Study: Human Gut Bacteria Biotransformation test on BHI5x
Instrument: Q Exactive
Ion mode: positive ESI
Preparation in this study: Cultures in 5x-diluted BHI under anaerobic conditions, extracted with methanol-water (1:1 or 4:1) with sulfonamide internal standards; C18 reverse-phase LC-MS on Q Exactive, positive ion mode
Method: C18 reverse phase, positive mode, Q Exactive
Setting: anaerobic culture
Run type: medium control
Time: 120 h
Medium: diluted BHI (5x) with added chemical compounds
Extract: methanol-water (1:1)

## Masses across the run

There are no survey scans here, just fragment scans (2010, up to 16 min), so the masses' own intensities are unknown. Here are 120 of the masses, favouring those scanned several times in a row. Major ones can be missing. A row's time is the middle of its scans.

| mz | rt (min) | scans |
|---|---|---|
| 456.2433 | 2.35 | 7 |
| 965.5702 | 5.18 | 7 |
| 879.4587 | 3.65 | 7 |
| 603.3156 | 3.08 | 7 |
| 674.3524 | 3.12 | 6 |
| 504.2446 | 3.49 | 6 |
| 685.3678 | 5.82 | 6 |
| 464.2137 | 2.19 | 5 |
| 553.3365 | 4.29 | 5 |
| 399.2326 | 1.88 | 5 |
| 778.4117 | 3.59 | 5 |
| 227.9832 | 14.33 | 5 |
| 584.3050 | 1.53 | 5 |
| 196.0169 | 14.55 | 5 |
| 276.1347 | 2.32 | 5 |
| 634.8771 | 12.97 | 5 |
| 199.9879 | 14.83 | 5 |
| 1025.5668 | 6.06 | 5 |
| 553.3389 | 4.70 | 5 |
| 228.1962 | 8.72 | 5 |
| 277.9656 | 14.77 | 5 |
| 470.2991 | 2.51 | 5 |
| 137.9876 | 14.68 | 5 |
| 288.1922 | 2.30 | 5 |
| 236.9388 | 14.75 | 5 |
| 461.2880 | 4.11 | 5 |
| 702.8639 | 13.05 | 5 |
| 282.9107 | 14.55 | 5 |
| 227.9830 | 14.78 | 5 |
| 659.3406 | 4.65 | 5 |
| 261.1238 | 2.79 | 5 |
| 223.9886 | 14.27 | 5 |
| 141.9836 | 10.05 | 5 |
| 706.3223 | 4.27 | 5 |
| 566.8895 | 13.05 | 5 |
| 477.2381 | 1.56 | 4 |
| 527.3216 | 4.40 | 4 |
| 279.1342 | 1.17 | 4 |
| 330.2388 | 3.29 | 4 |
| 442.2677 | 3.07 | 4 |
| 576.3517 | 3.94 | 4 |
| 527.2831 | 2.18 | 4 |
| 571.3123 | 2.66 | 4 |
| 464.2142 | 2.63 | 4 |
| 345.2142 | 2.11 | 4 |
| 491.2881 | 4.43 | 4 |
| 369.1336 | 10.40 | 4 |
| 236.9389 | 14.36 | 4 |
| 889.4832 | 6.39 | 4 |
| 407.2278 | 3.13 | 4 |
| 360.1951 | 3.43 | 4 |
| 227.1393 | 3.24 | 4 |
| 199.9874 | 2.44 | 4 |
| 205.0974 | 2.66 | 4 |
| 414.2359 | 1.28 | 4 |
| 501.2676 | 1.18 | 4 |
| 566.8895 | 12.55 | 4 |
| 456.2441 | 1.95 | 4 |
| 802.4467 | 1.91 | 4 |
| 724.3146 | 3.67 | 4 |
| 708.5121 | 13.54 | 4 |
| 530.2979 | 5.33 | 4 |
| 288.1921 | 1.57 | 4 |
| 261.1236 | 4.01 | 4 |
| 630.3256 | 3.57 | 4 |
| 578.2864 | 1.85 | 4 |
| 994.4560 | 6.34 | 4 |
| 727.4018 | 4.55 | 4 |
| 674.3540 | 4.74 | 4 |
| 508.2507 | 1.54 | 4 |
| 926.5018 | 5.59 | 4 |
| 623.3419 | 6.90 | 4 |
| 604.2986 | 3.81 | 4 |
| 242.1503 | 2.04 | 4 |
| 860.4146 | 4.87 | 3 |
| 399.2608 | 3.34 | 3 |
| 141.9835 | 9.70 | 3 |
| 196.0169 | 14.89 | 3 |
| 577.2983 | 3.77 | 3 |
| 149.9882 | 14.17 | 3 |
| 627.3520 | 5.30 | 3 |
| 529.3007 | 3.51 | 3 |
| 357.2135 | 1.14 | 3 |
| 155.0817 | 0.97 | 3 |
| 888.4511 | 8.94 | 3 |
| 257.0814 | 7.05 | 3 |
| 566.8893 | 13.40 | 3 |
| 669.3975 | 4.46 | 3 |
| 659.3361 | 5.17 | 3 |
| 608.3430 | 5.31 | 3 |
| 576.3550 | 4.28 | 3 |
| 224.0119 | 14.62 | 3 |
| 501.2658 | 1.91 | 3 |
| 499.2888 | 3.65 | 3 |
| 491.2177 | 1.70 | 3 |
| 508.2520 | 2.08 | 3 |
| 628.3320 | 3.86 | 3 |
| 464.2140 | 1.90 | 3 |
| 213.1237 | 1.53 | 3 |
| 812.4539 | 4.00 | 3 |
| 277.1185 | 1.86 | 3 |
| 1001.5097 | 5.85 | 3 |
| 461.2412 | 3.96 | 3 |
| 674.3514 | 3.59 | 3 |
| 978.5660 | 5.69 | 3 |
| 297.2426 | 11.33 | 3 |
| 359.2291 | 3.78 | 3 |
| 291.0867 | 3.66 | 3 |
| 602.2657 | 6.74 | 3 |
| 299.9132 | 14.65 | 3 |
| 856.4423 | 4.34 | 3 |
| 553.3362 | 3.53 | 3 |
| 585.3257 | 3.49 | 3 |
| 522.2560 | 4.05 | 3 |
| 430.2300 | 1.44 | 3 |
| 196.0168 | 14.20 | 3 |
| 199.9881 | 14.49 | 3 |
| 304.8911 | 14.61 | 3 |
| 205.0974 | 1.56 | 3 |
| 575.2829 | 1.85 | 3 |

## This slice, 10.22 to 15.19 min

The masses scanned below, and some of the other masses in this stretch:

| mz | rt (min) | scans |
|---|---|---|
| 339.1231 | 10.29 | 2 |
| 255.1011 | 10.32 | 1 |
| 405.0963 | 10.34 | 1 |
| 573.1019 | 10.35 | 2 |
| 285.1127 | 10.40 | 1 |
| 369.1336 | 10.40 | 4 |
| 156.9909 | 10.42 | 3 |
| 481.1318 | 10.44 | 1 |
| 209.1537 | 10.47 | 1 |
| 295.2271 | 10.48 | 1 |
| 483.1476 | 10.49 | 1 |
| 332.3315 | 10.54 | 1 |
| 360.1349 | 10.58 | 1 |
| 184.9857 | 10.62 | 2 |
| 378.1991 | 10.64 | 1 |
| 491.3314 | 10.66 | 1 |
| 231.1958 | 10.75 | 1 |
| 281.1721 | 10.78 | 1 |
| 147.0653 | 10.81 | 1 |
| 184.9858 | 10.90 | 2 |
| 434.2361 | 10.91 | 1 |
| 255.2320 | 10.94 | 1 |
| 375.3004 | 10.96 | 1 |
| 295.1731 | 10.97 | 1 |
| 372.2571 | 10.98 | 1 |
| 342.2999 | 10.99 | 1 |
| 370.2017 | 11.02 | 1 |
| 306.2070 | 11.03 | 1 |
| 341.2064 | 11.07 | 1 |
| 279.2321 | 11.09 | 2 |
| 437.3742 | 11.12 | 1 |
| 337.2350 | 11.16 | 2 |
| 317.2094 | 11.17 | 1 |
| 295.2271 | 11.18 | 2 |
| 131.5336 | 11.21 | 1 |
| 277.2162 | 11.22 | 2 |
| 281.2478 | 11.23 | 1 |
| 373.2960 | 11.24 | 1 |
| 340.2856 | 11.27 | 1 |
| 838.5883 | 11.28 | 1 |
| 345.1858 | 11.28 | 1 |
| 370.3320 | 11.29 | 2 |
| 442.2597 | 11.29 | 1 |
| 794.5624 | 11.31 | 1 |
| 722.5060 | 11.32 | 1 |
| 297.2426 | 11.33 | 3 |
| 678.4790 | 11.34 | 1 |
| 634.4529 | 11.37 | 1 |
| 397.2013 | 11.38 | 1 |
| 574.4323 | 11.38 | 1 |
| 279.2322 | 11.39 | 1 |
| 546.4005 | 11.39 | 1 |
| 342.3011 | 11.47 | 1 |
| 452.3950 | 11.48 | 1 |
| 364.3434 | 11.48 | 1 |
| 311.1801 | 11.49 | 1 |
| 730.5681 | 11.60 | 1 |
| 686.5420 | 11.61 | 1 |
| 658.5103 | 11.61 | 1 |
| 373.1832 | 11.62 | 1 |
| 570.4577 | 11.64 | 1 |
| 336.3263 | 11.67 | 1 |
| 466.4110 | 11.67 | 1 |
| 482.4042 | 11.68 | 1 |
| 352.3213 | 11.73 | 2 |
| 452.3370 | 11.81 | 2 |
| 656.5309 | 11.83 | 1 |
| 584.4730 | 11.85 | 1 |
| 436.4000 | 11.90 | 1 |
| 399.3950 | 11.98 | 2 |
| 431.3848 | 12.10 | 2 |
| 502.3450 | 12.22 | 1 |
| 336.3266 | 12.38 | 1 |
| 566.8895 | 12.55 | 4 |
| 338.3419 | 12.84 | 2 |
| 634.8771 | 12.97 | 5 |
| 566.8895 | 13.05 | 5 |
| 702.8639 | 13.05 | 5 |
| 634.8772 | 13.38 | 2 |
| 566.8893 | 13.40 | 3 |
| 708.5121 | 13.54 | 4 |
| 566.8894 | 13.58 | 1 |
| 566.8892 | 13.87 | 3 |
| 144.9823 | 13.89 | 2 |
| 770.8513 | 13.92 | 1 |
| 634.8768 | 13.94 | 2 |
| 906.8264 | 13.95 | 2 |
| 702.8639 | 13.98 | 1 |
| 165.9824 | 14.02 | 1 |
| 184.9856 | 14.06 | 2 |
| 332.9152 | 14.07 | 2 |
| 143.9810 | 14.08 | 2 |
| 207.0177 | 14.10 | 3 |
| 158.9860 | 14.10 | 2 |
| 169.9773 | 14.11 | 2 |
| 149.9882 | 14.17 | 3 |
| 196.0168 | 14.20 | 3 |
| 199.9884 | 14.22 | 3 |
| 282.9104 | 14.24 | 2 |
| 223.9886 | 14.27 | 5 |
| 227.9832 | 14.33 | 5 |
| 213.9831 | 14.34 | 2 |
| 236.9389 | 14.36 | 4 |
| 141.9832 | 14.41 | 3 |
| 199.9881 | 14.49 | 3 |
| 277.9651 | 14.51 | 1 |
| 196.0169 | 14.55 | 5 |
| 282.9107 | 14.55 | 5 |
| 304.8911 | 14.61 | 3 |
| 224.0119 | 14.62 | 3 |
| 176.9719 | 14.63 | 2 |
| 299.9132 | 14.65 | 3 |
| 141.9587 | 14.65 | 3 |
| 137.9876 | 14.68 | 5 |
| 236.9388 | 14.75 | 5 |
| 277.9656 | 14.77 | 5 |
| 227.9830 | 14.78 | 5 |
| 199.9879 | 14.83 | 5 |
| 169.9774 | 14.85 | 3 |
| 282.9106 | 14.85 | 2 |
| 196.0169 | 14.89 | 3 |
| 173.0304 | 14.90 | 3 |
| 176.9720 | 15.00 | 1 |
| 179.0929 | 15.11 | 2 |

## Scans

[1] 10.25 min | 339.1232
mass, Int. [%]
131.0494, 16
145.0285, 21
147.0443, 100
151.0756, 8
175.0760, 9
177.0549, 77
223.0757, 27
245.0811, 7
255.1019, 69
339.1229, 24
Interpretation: [M+H]+, C20H18O5, c1cc(O)c(OC)cc1C=CC(=O)CC(=O)C=Cc1ccc(O)cc1, Demethoxycurcumin [level 2].
Peak assignments: 131.0494 C9H7O+; 145.0285 C9H5O2+; 147.0443 C9H7O2+ coumaroyl acylium; 151.0756 C9H11O2+; 175.0760 C11H11O2+; 177.0549 C10H9O3+ feruloyl acylium; 223.0757 C15H11O2+; 255.1019 C16H15O3+ (C4H4O2 lost); 339.1229 C20H19O5+ precursor

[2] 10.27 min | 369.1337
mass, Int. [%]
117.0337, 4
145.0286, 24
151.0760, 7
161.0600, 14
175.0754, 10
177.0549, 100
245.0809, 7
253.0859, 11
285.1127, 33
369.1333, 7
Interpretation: Putatively curcumin (C21H20O6, [M+H]+): COc1cc(C=CC(=O)CC(=O)C=Cc2ccc(O)c(OC)c2)ccc1O Ambiguous: COc1cc(C=CC(=O)C=C(O)C=Cc2ccc(O)c(OC)c2)ccc1O fits too.
Peak assignments: 145.0286 C9H5O2+; 151.0760 C9H11O2+; 161.0600 C10H9O2+; 175.0754 C11H11O2+; 177.0549 C10H9O3+; 245.0809 C14H13O4+; 253.0859 C16H13O3+; 285.1127 C17H17O4+ (C4H4O2 lost); 369.1333 C21H21O6+ precursor

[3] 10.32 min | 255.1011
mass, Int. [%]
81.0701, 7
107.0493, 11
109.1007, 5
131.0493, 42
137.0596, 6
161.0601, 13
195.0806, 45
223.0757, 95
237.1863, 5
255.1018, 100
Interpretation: Ion formula C16H15O3+; adduct and structure open. Confidence 1.00.
Peak assignments: 81.0701 C6H9+; 107.0493 C7H7O+; 131.0493 C9H7O+; 137.0596 C8H9O2+; 161.0601 C10H9O2+ (C6H6O lost); 195.0806 C14H11O+ (C2H4O2 lost); 223.0757 C15H11O2+ (CH4O lost); 255.1018 C16H15O3+ precursor

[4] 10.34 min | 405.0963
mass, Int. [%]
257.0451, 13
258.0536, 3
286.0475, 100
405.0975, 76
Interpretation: Ranked ion formulas (unconfirmed): C23H17O7+, score 0.19.

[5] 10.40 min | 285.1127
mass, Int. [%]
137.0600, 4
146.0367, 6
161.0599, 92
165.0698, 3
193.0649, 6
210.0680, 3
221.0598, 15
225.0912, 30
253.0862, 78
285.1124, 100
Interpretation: Ion formula C17H17O4+; adduct and structure open. Confidence 1.00.
Peak assignments: 137.0600 C8H9O2+; 161.0599 C10H9O2+; 193.0649 C14H9O+ (C3H8O3 lost); 221.0598 C15H9O2+; 225.0912 C15H13O2+ (C2H4O2 lost); 253.0862 C16H13O3+ (CH4O lost); 285.1124 C17H17O4+ precursor

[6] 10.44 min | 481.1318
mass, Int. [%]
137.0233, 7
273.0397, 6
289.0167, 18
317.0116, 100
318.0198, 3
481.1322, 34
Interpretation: Ranked ion formulas (unconfirmed): C26H25O7S+, score 0.33.

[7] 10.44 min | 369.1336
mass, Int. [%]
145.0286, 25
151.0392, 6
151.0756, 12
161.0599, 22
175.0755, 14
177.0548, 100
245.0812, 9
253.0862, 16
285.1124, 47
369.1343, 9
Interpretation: [M+H]+ of curcumin (C21H20O6); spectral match. O(C)c1cc(C=CC(=O)CC(=O)C=Cc2ccc(O)c(OC)c2)ccc1O The spectrum does not separate it from COc1cc(C=CC(=O)C=C(O)C=Cc2ccc(O)c(OC)c2)ccc1O.
Peak assignments: 145.0286 C9H5O2+; 151.0392 C8H7O3+; 151.0756 C9H11O2+; 161.0599 C10H9O2+; 175.0755 C11H11O2+; 177.0548 C10H9O3+; 245.0812 C14H13O4+; 253.0862 C16H13O3+; 285.1124 C17H17O4+ (C4H4O2 lost); 369.1343 C21H21O6+ precursor

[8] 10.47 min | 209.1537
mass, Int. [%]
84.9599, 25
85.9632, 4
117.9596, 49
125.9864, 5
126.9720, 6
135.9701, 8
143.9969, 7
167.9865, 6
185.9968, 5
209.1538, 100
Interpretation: Ion formula probably C13H21O2+. The call may need more than this one scan.

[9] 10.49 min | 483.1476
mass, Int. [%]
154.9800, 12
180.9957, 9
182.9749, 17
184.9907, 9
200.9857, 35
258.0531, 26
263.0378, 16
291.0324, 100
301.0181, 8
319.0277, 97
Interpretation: Ranked ion formulas (unconfirmed): C26H27O7S+, score 0.83. Under C26H27O7S+: peaks explained: 319.0277 C15H11O6S+, 301.0181 C15H9O5S+, 291.0324 C14H11O5S+, 263.0378 C13H11O4S+, 200.9857 C7H5O5S+, 184.9907 C7H5O4S+, 180.9957 C8H5O3S+.

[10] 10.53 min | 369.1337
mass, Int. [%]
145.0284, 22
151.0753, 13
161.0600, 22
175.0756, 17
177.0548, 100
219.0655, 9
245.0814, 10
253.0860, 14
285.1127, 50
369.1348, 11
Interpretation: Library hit: curcumin; C21H20O6; [M+H]+; COc1cc(C=CC(=O)CC(=O)C=Cc2ccc(O)c(OC)c2)ccc1O. Alternative with the same formula: COc1cc(C=CC(=O)C=C(O)C=Cc2ccc(O)c(OC)c2)ccc1O.
Peak assignments: 145.0284 C9H5O2+; 151.0753 C9H11O2+; 161.0600 C10H9O2+; 175.0756 C11H11O2+; 177.0548 C10H9O3+; 219.0655 C12H11O4+; 245.0814 C14H13O4+; 253.0860 C16H13O3+; 285.1127 C17H17O4+ (C4H4O2 lost); 369.1348 C21H21O6+ precursor

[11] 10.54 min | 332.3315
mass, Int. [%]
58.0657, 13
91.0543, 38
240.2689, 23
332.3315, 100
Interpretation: Ion formula C23H42N+; adduct and structure open. Confidence 1.00.
Peak assignments: 58.0657 C3H8N+; 91.0543 C7H7+; 240.2689 C16H34N+ (C7H8 lost); 332.3315 C23H42N+ precursor

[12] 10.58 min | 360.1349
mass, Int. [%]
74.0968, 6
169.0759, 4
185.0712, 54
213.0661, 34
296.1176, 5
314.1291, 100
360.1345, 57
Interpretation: Ion formula C21H18N3O3+; adduct and structure open. Confidence 1.00.
Peak assignments: 169.0759 C11H9N2+; 185.0712 C11H9N2O+; 213.0661 C12H9N2O2+; 296.1176 C20H14N3+ (CH2O2 + H2O lost); 314.1291 C20H16N3O+ (CH2O2 lost); 360.1345 C21H18N3O3+ precursor

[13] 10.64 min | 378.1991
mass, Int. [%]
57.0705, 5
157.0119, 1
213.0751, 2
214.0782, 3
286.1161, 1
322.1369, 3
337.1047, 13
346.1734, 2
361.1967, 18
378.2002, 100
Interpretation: Precursor loses CH4O to 346.1734, C4H8 to 322.1369. Small ions: 57.0705 C4H9+.

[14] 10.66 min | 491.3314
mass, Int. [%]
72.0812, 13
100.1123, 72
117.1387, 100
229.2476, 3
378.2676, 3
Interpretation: Small ions: 117.1387 C6H17N2+, 100.1123 C6H14N+, 72.0812 C4H10N+.

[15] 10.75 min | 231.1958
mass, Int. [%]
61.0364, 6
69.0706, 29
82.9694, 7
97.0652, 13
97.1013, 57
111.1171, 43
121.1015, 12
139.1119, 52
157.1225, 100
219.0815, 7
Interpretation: Ion C13H27O3+, likely [M+H]+ of C13H26O3; structure open. Confidence 0.98.
Peak assignments: 69.0706 C5H9+; 97.0652 C6H9O+; 97.1013 C7H13+; 111.1171 C8H15+; 121.1015 C9H13+; 157.1225 C9H17O2+ (C4H10O lost)

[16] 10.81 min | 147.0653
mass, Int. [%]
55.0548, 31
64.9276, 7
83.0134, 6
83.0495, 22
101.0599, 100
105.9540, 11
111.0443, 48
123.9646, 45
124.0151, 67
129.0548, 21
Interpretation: [M+H]+ of C6H10O4, probably adipic acid, O=C(O)CCCCC(=O)O. Confidence 0.80.
Peak assignments: 55.0548 C4H7+ (C2H4O4 lost); 83.0134 C4H3O2+; 83.0495 C5H7O+ (CH2O2 + H2O lost); 101.0599 C5H9O2+ (CH2O2 lost); 111.0443 C6H7O2+ (2 H2O lost); 129.0548 C6H9O3+ (H2O lost)
Chance of each structure for C6H10O4 [M+H]+: adipic acid, O=C(O)CCCCC(=O)O, p=0.80; something else, p=0.20

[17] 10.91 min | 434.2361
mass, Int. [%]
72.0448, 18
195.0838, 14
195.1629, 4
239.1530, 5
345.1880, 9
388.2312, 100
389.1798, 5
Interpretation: Precursor loses CH2O2 to 388.2312. Ranked ion formulas (unconfirmed): C24H36NO4S+, score 0.88. If right, neutral C24H35NO4S, [M+H]+. Under C24H36NO4S+: assigned ions: 389.1798 C22H29O4S+, 388.2312 C23H34NO2S+, 345.1880 C21H29O2S+, 195.0838 C11H15OS+, 72.0448 C3H6NO+.

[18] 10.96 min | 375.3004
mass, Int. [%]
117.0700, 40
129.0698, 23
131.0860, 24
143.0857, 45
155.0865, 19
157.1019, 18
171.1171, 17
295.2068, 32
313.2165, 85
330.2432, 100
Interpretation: Precursor loses C2H7N to 330.2432. Small ions: 171.1171 C13H15+, 157.1019 C12H13+, 143.0857 C11H11+, 131.0860 C10H11+, 129.0698 C10H9+, 117.0700 C9H9+. Ranked ion formulas (unconfirmed): C23H39N2O2+, score 0.24.

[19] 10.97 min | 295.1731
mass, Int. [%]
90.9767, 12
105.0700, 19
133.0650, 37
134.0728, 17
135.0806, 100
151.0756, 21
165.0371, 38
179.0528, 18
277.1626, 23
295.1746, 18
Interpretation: Ion formula probably C17H27O2S+. Confidence 0.79.
Peak assignments: 105.0700 C8H9+; 133.0650 C9H9O+; 134.0728 C9H10O+•; 135.0806 C9H11O+; 151.0756 C9H11O2+; 165.0371 C9H9OS+; 179.0528 C10H11OS+; 277.1626 C17H25OS+ (H2O lost); 295.1746 C17H27O2S+ precursor

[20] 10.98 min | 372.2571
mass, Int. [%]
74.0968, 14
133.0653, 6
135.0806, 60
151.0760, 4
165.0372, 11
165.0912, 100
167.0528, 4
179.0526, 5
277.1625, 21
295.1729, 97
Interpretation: Ion formula probably C20H38NO3S+. Confidence 0.55.
Peak assignments: 133.0653 C9H9O+; 135.0806 C9H11O+; 165.0372 C9H9OS+; 165.0912 C10H13O2+; 167.0528 C9H11OS+; 179.0526 C10H11OS+; 277.1625 C17H25OS+; 295.1729 C17H27O2S+

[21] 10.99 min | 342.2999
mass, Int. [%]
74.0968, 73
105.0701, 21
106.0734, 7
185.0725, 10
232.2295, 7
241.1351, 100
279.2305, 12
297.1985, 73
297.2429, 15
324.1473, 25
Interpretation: Ion formula probably C20H40NO3+. This scan alone may not settle the call. Some main peaks are unassigned, so the spectrum may be mixed.

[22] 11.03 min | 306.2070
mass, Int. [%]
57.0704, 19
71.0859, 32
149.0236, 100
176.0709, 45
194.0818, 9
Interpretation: Ion C18H28NO3+, likely [M+H]+ of C18H27NO3; structure open. Confidence 0.99.
Peak assignments: 57.0704 C4H9+; 71.0859 C5H11+; 149.0236 C8H5O3+; 176.0709 C10H10NO2+; 194.0818 C10H12NO3+
Chance of each structure for C18H27NO3 [M+H]+: CCCCCCCCOC(=O)c1ccccc1C(=O)N(C)C (in silico), p=0.10; something else, p=0.90

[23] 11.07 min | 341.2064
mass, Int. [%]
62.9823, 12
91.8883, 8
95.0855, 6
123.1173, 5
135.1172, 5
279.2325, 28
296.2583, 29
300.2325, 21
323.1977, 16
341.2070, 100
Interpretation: Small ions: 135.1172 C10H15+, 123.1173 C9H15+, 95.0855 C7H11+.

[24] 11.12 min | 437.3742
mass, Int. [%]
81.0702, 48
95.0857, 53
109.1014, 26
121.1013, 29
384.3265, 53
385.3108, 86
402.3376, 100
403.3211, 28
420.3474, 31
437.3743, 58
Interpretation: Ion C26H49N2O3+; neutral C26H48N2O3, RDBE 4; structure open.
Peak assignments: 81.0702 C6H9+; 95.0857 C7H11+; 109.1014 C8H13+; 121.1013 C9H13+; 384.3265 C26H42NO+ (2 H2O + NH3 lost); 402.3376 C26H44NO2+ (H2O + NH3 lost); 420.3474 C26H46NO3+ (NH3 lost); 437.3743 C26H49N2O3+ precursor

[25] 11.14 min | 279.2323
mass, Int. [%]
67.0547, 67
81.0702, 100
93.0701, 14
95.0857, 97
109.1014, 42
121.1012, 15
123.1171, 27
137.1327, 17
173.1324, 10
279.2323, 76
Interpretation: Ion formula C18H31O2+; adduct and structure open. Confidence 1.00. Likely class: Fatty Acyls.
Peak assignments: 67.0547 C5H7+; 81.0702 C6H9+; 93.0701 C7H9+; 95.0857 C7H11+; 109.1014 C8H13+; 121.1012 C9H13+; 123.1171 C9H15+; 137.1327 C10H17+; 279.2323 C18H31O2+ precursor

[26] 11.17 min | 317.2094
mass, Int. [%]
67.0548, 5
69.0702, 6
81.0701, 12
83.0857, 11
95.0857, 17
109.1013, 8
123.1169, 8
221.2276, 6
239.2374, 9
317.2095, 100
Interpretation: Ion formula probably C18H30NaO3+. Confidence 0.54.
Peak assignments: 67.0548 C5H7+; 69.0702 C5H9+; 81.0701 C6H9+; 83.0857 C6H11+; 95.0857 C7H11+; 109.1013 C8H13+; 123.1169 C9H15+; 221.2276 C16H29+ (C2HNaO3 lost); 317.2095 C18H30NaO3+ precursor

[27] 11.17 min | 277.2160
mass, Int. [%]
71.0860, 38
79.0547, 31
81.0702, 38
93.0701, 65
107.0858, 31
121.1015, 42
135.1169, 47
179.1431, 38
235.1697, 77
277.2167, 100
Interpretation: Ion formula C18H29O2+; adduct and structure open. Confidence 1.00.
Peak assignments: 71.0860 C5H11+; 79.0547 C6H7+; 81.0702 C6H9+; 93.0701 C7H9+; 107.0858 C8H11+; 121.1015 C9H13+; 135.1169 C10H15+; 179.1431 C12H19O+ (C6H10O lost); 235.1697 C15H23O2+ (C3H6 lost); 277.2167 C18H29O2+ precursor

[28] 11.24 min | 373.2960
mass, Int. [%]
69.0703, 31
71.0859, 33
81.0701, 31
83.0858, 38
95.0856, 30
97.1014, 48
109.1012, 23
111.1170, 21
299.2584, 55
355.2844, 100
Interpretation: Probably MG 18:1;O, C21H40O5, as [M+H]+. Confidence 0.78.
Peak assignments: 69.0703 C5H9+; 71.0859 C5H11+; 81.0701 C6H9+; 83.0858 C6H11+; 95.0856 C7H11+; 97.1014 C7H13+; 109.1012 C8H13+; 111.1170 C8H15+; 299.2584 C18H35O3+ (C3H6O2 lost); 355.2844 C21H39O4+ (H2O lost)

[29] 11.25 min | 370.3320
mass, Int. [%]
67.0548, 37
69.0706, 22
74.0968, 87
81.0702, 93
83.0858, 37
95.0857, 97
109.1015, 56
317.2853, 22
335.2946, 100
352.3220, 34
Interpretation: Ion C22H44NO3+, likely [M+H]+ of C22H43NO3; structure open. Confidence 0.80.
Peak assignments: 67.0548 C5H7+; 69.0706 C5H9+; 74.0968 C4H12N+; 81.0702 C6H9+; 83.0858 C6H11+; 95.0857 C7H11+; 109.1015 C8H13+; 317.2853 C22H37O+ (2 H2O + NH3 lost); 335.2946 C22H39O2+ (H2O + NH3 lost); 352.3220 C22H42NO2+ (H2O lost)

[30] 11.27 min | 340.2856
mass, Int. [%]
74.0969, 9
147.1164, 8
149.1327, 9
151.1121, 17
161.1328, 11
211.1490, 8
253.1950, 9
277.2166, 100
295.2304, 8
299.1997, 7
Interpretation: Ion C20H38NO3+, likely [M+NH4]+ of C20H34O3; structure open. Confidence 0.90.
Peak assignments: 147.1164 C11H15+; 149.1327 C11H17+; 151.1121 C10H15O+; 161.1328 C12H17+; 277.2166 C18H29O2+

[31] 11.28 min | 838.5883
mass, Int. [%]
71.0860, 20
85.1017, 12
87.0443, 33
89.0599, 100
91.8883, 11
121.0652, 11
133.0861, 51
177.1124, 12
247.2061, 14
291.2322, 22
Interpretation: Ion formula probably C43H84NO14+. Confidence 0.68.
Peak assignments: 71.0860 C5H11+; 85.1017 C6H13+; 87.0443 C4H7O2+; 89.0599 C4H9O2+; 121.0652 C8H9O+; 133.0861 C6H13O3+; 177.1124 C8H17O4+; 247.2061 C17H27O+; 291.2322 C19H31O2+

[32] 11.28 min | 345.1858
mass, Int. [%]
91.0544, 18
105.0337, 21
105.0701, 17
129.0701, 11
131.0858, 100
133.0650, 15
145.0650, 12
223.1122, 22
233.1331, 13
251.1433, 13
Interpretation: Ion formula probably C24H25O2+. Confidence 0.84.
Peak assignments: 91.0544 C7H7+; 105.0337 C7H5O+; 105.0701 C8H9+; 129.0701 C10H9+; 131.0858 C10H11+; 133.0650 C9H9O+; 145.0650 C10H9O+; 223.1122 C16H15O+; 233.1331 C18H17+; 251.1433 C18H19O+ (C6H6O lost)

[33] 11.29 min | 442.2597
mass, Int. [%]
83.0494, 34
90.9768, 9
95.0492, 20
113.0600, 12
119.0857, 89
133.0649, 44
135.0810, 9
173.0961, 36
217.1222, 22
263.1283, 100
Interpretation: Ranked ion formulas (unconfirmed): C26H36NO5+, score 0.87. Under C26H36NO5+: fragment formulas: 263.1283 C15H19O4+, 217.1222 C14H17O2+, 173.0961 C12H13O+, 135.0810 C9H11O+, 133.0649 C9H9O+, 119.0857 C9H11+, 113.0600 C6H9O2+, 95.0492 C6H7O+, 83.0494 C5H7O+.

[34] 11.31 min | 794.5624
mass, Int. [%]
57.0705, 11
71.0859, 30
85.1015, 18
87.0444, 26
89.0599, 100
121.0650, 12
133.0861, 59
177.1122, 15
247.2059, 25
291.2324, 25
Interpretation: Small ions: 133.0861 C6H13O3+, 121.0650 C8H9O+, 89.0599 C4H9O2+, 87.0444 C4H7O2+, 85.1015 C6H13+, 71.0859 C5H11+, 57.0705 C4H9+. Possible markers: 133.0861 (polyethylene glycol unit), 89.0599 (polyethylene glycol unit).

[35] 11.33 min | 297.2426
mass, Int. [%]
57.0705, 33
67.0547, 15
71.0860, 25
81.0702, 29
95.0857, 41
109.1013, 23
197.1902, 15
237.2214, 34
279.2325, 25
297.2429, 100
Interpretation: Ion formula C18H33O3+; adduct and structure open. Confidence 1.00.
Peak assignments: 57.0705 C4H9+; 67.0547 C5H7+; 71.0860 C5H11+; 81.0702 C6H9+; 95.0857 C7H11+; 109.1013 C8H13+; 197.1902 C13H25O+; 237.2214 C16H29O+ (C2H4O2 lost); 279.2325 C18H31O2+ (H2O lost); 297.2429 C18H33O3+ precursor

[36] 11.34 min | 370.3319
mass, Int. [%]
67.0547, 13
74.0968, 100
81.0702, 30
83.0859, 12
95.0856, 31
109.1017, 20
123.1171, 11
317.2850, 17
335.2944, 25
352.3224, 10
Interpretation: Ion C22H44NO3+, likely [M+H]+ of C22H43NO3; structure open. Confidence 0.78.
Peak assignments: 67.0547 C5H7+; 74.0968 C4H12N+; 81.0702 C6H9+; 83.0859 C6H11+; 95.0856 C7H11+; 109.1017 C8H13+; 123.1171 C9H15+; 317.2850 C22H37O+ (2 H2O + NH3 lost); 335.2944 C22H39O2+ (H2O + NH3 lost); 352.3224 C22H42NO2+ (H2O lost)

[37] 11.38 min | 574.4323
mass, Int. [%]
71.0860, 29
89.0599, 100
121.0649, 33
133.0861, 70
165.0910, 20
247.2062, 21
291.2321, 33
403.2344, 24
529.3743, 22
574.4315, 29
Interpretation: [M+NH4]+ of C31H56O8; a weak lead is CCCCCCCCCc1ccc(OCCOCCOCCOCCOCCOCCOCCOCC)cc1 or something close to it. Confidence 0.51.
Peak assignments: 71.0860 C5H11+; 121.0649 C8H9O+; 165.0910 C10H13O2+; 247.2062 C17H27O+; 291.2321 C19H31O2+; 403.2344 C20H35O8+; 529.3743 C29H53O8+ (C2H7N lost); 574.4315 C31H60NO8+ precursor

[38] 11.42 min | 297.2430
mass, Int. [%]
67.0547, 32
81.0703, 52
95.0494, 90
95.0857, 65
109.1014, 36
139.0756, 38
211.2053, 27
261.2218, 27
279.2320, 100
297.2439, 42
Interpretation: Ion formula C18H33O3+; adduct and structure open. Confidence 0.99.
Peak assignments: 67.0547 C5H7+; 81.0703 C6H9+; 95.0494 C6H7O+; 95.0857 C7H11+; 109.1014 C8H13+; 139.0756 C8H11O2+; 211.2053 C14H27O+ (C4H6O2 lost); 261.2218 C18H29O+ (2 H2O lost); 279.2320 C18H31O2+ (H2O lost); 297.2439 C18H33O3+ precursor

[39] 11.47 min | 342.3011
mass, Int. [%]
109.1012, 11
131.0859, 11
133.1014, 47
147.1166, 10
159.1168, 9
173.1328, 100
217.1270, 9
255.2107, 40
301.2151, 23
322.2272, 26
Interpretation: Ion formula probably C20H40NO3+. The call may need more than this one scan. Confidence 0.66.
Peak assignments: 109.1012 C8H13+; 131.0859 C10H11+; 133.1014 C10H13+; 147.1166 C11H15+; 159.1168 C12H15+; 173.1328 C13H17+

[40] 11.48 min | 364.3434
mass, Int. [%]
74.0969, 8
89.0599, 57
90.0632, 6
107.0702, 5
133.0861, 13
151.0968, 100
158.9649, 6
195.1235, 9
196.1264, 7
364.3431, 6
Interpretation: [M+NH4]+ of C20H42O4; a weak lead is 2-[2-(2-tetradecoxyethoxy)ethoxy]ethanol, CCCCCCCCCCCCCCOCCOCCOCCO or something close to it. Confidence 0.50.
Peak assignments: 107.0702 C4H11O3+; 151.0968 C6H15O4+; 364.3431 C20H46NO4+ precursor

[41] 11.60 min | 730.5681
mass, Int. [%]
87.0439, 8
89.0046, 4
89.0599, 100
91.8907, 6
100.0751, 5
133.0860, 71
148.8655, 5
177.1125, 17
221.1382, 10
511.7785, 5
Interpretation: Ion C37H80NO12+, likely [M+NH4]+ of C37H76O12; structure open. Confidence 0.81.
Peak assignments: 87.0439 C4H7O2+; 89.0599 C4H9O2+; 133.0860 C6H13O3+; 177.1125 C8H17O4+; 221.1382 C10H21O5+
Chance of each structure for C37H76O12 [M+NH4]+: CCCCCCCCCCCCCCCOCCOCCOCCOCCOCCOCCOCCOCCOCCOCCOCCO, p=0.44; something else, p=0.56

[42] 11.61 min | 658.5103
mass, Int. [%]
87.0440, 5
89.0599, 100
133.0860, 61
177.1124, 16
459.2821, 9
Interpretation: Ion C33H72NO11+, likely [M+NH4]+ of C33H68O11; structure open. Confidence 0.78. Likely class: Organooxygen compounds.
Peak assignments: 87.0440 C4H7O2+; 89.0599 C4H9O2+; 133.0860 C6H13O3+; 177.1124 C8H17O4+; 459.2821 C20H43O11+
Chance of each structure for C33H68O11 [M+NH4]+: C13-Alcohol-10-ethoxylate, CCCCCCCCCCCCCOCCOCCOCCOCCOCCOCCOCCOCCOCCOCCO, p=0.23; CCCCCCCCCCCC(C)OCCOCCOCCOCCOCCOCCOCCOCCOCCOCCO, p=0.20; CC(C)CCCCCCCCCCOCCOCCOCCOCCOCCOCCOCCOCCOCCOCCO, p=0.05; something else, p=0.52

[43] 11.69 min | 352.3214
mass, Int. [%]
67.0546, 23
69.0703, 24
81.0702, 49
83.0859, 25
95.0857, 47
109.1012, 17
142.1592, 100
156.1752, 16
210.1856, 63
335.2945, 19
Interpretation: Ion formula C22H42NO2+; adduct and structure open. Confidence 0.93.
Peak assignments: 67.0546 C5H7+; 69.0703 C5H9+; 81.0702 C6H9+; 83.0859 C6H11+; 95.0857 C7H11+; 109.1012 C8H13+; 142.1592 C9H20N+; 156.1752 C10H22N+; 210.1856 C13H24NO+; 335.2945 C22H39O2+ (NH3 lost)

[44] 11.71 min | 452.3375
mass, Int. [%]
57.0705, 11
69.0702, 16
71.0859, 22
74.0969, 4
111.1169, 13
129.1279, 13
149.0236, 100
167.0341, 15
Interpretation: Ion C26H46NO5+, likely [M+NH4]+ of C26H42O5; structure open. Confidence 0.98.
Peak assignments: 57.0705 C4H9+; 69.0702 C5H9+; 71.0859 C5H11+; 111.1169 C8H15+; 129.1279 C8H17O+; 149.0236 C8H5O3+; 167.0341 C8H7O4+

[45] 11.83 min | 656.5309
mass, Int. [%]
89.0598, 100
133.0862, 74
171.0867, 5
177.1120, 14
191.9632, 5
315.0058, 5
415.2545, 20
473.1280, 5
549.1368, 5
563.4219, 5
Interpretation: Ion C34H74NO10+, likely [M+NH4]+ of C34H70O10; structure open. Confidence 0.79.
Peak assignments: 415.2545 C18H39O10+
Chance of each structure for C34H70O10 [M+NH4]+: CCCCCCCCCCCCCCCCOCCOCCOCCOCCOCCOCCOCCOCCOCCO, p=0.42; something else, p=0.58

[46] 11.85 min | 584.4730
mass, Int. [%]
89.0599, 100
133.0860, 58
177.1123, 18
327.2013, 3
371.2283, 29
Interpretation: [M+NH4]+ of C30H62O9; a weak lead is CCCCCCCCCCCCCCOCCOCCOCCOCCOCCOCCOCCOCCO or something close to it. Confidence 0.60.
Peak assignments: 89.0599 C4H9O2+; 133.0860 C6H13O3+; 177.1123 C8H17O4+; 371.2283 C16H35O9+

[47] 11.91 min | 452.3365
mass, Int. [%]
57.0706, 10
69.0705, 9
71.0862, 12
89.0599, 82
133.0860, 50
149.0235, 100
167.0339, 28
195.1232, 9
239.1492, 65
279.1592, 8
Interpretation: Ion C26H46NO5+, likely [M+NH4]+ of C26H42O5; structure open. Confidence 0.81.
Peak assignments: 57.0706 C4H9+; 69.0705 C5H9+; 71.0862 C5H11+; 149.0235 C8H5O3+; 167.0339 C8H7O4+; 195.1232 C8H19O5+; 279.1592 C16H23O4+

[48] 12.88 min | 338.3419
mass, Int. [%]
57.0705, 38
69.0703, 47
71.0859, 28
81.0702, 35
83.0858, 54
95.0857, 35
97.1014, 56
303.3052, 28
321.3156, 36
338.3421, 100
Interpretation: Ion formula C22H44NO+; adduct and structure open. May be an in-source fragment. Confidence 1.00.
Peak assignments: 57.0705 C4H9+; 69.0703 C5H9+; 71.0859 C5H11+; 81.0702 C6H9+; 83.0858 C6H11+; 95.0857 C7H11+; 97.1014 C7H13+; 303.3052 C22H39+ (H2O + NH3 lost); 321.3156 C22H41O+ (NH3 lost); 338.3421 C22H44NO+ precursor

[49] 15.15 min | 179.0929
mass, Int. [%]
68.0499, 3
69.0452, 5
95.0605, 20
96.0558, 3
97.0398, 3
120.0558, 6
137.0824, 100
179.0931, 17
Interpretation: Ion formula C8H11N4O+; adduct and structure open. Confidence 1.00.
Peak assignments: 69.0452 C3H5N2+; 95.0605 C5H7N2+ (C3H4N2O lost); 120.0558 C6H6N3+ (C2H5NO lost); 137.0824 C6H9N4+ (C2H2O lost); 179.0931 C8H11N4O+ precursor

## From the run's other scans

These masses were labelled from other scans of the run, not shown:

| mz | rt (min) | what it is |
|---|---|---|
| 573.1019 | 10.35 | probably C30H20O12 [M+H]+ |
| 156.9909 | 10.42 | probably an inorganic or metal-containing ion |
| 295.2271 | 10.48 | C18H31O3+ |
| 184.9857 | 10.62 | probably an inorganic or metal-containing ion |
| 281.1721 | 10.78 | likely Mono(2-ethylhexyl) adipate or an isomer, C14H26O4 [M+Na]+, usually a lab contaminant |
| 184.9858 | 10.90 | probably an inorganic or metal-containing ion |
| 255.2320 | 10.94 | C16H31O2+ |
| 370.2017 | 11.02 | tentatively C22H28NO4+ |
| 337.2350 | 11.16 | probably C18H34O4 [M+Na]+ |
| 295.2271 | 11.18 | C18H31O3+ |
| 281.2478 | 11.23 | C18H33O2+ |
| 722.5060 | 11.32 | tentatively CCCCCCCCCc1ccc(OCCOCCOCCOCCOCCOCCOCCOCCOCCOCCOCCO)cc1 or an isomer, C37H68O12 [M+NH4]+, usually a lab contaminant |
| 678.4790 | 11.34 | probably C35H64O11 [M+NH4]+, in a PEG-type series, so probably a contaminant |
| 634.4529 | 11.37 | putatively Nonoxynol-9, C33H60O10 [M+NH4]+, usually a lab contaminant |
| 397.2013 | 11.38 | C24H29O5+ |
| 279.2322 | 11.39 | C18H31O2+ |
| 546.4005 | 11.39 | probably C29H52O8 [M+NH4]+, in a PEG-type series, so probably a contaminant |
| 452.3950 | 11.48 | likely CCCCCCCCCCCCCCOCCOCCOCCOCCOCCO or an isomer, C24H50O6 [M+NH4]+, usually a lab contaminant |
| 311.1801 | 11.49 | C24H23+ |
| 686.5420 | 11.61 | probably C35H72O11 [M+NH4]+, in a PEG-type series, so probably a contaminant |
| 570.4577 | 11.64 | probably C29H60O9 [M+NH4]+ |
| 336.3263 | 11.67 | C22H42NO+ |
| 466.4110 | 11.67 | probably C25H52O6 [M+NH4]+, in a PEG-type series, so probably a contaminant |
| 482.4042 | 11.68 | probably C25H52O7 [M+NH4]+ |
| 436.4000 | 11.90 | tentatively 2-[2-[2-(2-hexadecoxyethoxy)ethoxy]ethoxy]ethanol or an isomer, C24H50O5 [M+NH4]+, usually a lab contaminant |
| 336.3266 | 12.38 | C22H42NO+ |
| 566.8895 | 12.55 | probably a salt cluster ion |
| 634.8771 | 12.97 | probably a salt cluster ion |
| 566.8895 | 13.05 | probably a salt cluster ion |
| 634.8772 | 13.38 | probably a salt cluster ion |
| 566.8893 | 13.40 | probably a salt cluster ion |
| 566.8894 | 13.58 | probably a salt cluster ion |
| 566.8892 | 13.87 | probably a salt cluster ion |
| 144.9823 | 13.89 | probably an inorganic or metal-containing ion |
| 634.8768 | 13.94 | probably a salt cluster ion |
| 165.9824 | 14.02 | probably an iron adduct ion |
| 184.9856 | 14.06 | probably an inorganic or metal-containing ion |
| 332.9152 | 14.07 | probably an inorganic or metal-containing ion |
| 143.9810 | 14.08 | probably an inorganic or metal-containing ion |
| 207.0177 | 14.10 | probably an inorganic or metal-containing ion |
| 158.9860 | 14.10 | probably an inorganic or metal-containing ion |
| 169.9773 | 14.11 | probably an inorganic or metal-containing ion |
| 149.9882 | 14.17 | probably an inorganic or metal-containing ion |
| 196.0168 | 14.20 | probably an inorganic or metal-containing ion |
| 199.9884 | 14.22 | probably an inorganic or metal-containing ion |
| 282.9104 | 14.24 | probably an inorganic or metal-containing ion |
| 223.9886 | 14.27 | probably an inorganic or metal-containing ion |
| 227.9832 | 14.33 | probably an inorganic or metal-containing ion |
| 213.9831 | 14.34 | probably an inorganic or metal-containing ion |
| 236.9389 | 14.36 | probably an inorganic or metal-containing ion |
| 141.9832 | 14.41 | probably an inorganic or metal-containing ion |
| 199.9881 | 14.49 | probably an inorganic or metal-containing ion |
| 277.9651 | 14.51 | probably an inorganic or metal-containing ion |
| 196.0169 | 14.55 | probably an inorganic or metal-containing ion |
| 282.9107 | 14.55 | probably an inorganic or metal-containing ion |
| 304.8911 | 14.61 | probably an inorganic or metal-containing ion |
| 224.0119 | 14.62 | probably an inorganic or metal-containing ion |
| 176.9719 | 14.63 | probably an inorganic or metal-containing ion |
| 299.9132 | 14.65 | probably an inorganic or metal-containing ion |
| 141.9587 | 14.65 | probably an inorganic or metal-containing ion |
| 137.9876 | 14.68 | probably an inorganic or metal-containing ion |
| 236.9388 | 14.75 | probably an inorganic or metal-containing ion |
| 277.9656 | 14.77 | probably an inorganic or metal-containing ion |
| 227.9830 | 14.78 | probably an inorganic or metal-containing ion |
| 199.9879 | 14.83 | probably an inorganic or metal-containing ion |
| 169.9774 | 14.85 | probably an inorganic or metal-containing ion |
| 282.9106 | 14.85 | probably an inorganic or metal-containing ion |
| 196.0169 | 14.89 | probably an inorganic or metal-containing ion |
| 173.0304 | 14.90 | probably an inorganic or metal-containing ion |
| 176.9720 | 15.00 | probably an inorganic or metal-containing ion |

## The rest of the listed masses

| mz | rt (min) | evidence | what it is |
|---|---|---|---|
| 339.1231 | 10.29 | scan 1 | putatively Demethoxycurcumin, C20H18O5 [M+H]+ |
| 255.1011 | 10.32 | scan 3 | C16H15O3+ |
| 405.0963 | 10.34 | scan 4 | no label |
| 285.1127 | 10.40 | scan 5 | C17H17O4+ |
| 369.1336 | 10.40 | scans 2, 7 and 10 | putatively curcumin or an isomer, C21H20O6 [M+H]+ |
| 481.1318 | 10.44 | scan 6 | no label |
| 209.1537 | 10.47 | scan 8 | tentatively C13H21O2+ |
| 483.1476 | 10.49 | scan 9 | no label |
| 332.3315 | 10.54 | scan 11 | C23H42N+ |
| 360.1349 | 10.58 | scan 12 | C21H18N3O3+ |
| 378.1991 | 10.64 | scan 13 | no label |
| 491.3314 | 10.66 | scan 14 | no label |
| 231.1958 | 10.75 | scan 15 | probably C13H26O3 [M+H]+ |
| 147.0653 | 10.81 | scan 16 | likely adipic acid, C6H10O4 [M+H]+ |
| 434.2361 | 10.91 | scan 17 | no label |
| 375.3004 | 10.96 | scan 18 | no label |
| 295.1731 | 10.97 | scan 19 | tentatively C17H27O2S+ |
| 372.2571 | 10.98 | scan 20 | tentatively C20H38NO3S+ |
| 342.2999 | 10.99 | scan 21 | tentatively C20H40NO3+ (the spectrum may be mixed) |
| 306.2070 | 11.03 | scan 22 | probably C18H27NO3 [M+H]+ |
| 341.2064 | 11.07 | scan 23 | no label |
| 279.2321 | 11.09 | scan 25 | C18H31O2+ |
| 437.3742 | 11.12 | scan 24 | C26H49N2O3+ |
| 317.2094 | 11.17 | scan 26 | tentatively C18H30NaO3+ |
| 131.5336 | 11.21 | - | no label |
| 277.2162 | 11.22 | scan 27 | C18H29O2+ |
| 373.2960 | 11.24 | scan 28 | likely MG 18:1;O, C21H40O5 [M+H]+ |
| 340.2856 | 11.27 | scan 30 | probably C20H34O3 [M+NH4]+ |
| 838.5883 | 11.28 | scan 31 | tentatively C43H84NO14+, in a PEG-type series, so probably a contaminant |
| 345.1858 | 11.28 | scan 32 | tentatively C24H25O2+ |
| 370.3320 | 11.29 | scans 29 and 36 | probably C22H43NO3 [M+H]+ |
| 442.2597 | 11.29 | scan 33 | no label |
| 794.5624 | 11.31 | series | likely an ethoxylated polymer, in a series 44.026 Da apart in neutral mass |
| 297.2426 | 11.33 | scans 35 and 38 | C18H33O3+ |
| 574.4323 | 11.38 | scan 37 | tentatively CCCCCCCCCc1ccc(OCCOCCOCCOCCOCCOCCOCCOCC)cc1 or an isomer, C31H56O8 [M+NH4]+, usually a lab contaminant |
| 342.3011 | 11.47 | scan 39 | tentatively C20H40NO3+ |
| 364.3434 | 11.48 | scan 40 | tentatively 2-[2-(2-tetradecoxyethoxy)ethoxy]ethanol or an isomer, C20H42O4 [M+NH4]+, usually a lab contaminant |
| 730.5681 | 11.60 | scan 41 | probably C37H76O12 [M+NH4]+, in a PEG-type series, so probably a contaminant |
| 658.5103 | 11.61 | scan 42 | probably C33H68O11 [M+NH4]+ |
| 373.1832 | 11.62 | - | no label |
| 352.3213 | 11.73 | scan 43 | C22H42NO2+ |
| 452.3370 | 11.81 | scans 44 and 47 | probably C26H42O5 [M+NH4]+ |
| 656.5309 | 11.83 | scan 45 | probably C34H70O10 [M+NH4]+, in a PEG-type series, so probably a contaminant |
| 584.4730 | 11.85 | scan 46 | tentatively CCCCCCCCCCCCCCOCCOCCOCCOCCOCCOCCOCCOCCO or an isomer, C30H62O9 [M+NH4]+, usually a lab contaminant |
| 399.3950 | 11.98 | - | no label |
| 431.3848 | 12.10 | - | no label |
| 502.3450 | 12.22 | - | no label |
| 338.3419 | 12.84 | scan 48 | C22H44NO+ |
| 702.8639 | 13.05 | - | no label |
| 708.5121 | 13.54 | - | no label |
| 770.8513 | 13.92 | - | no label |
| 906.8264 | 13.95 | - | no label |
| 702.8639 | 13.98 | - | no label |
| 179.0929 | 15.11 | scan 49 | C8H11N4O+ |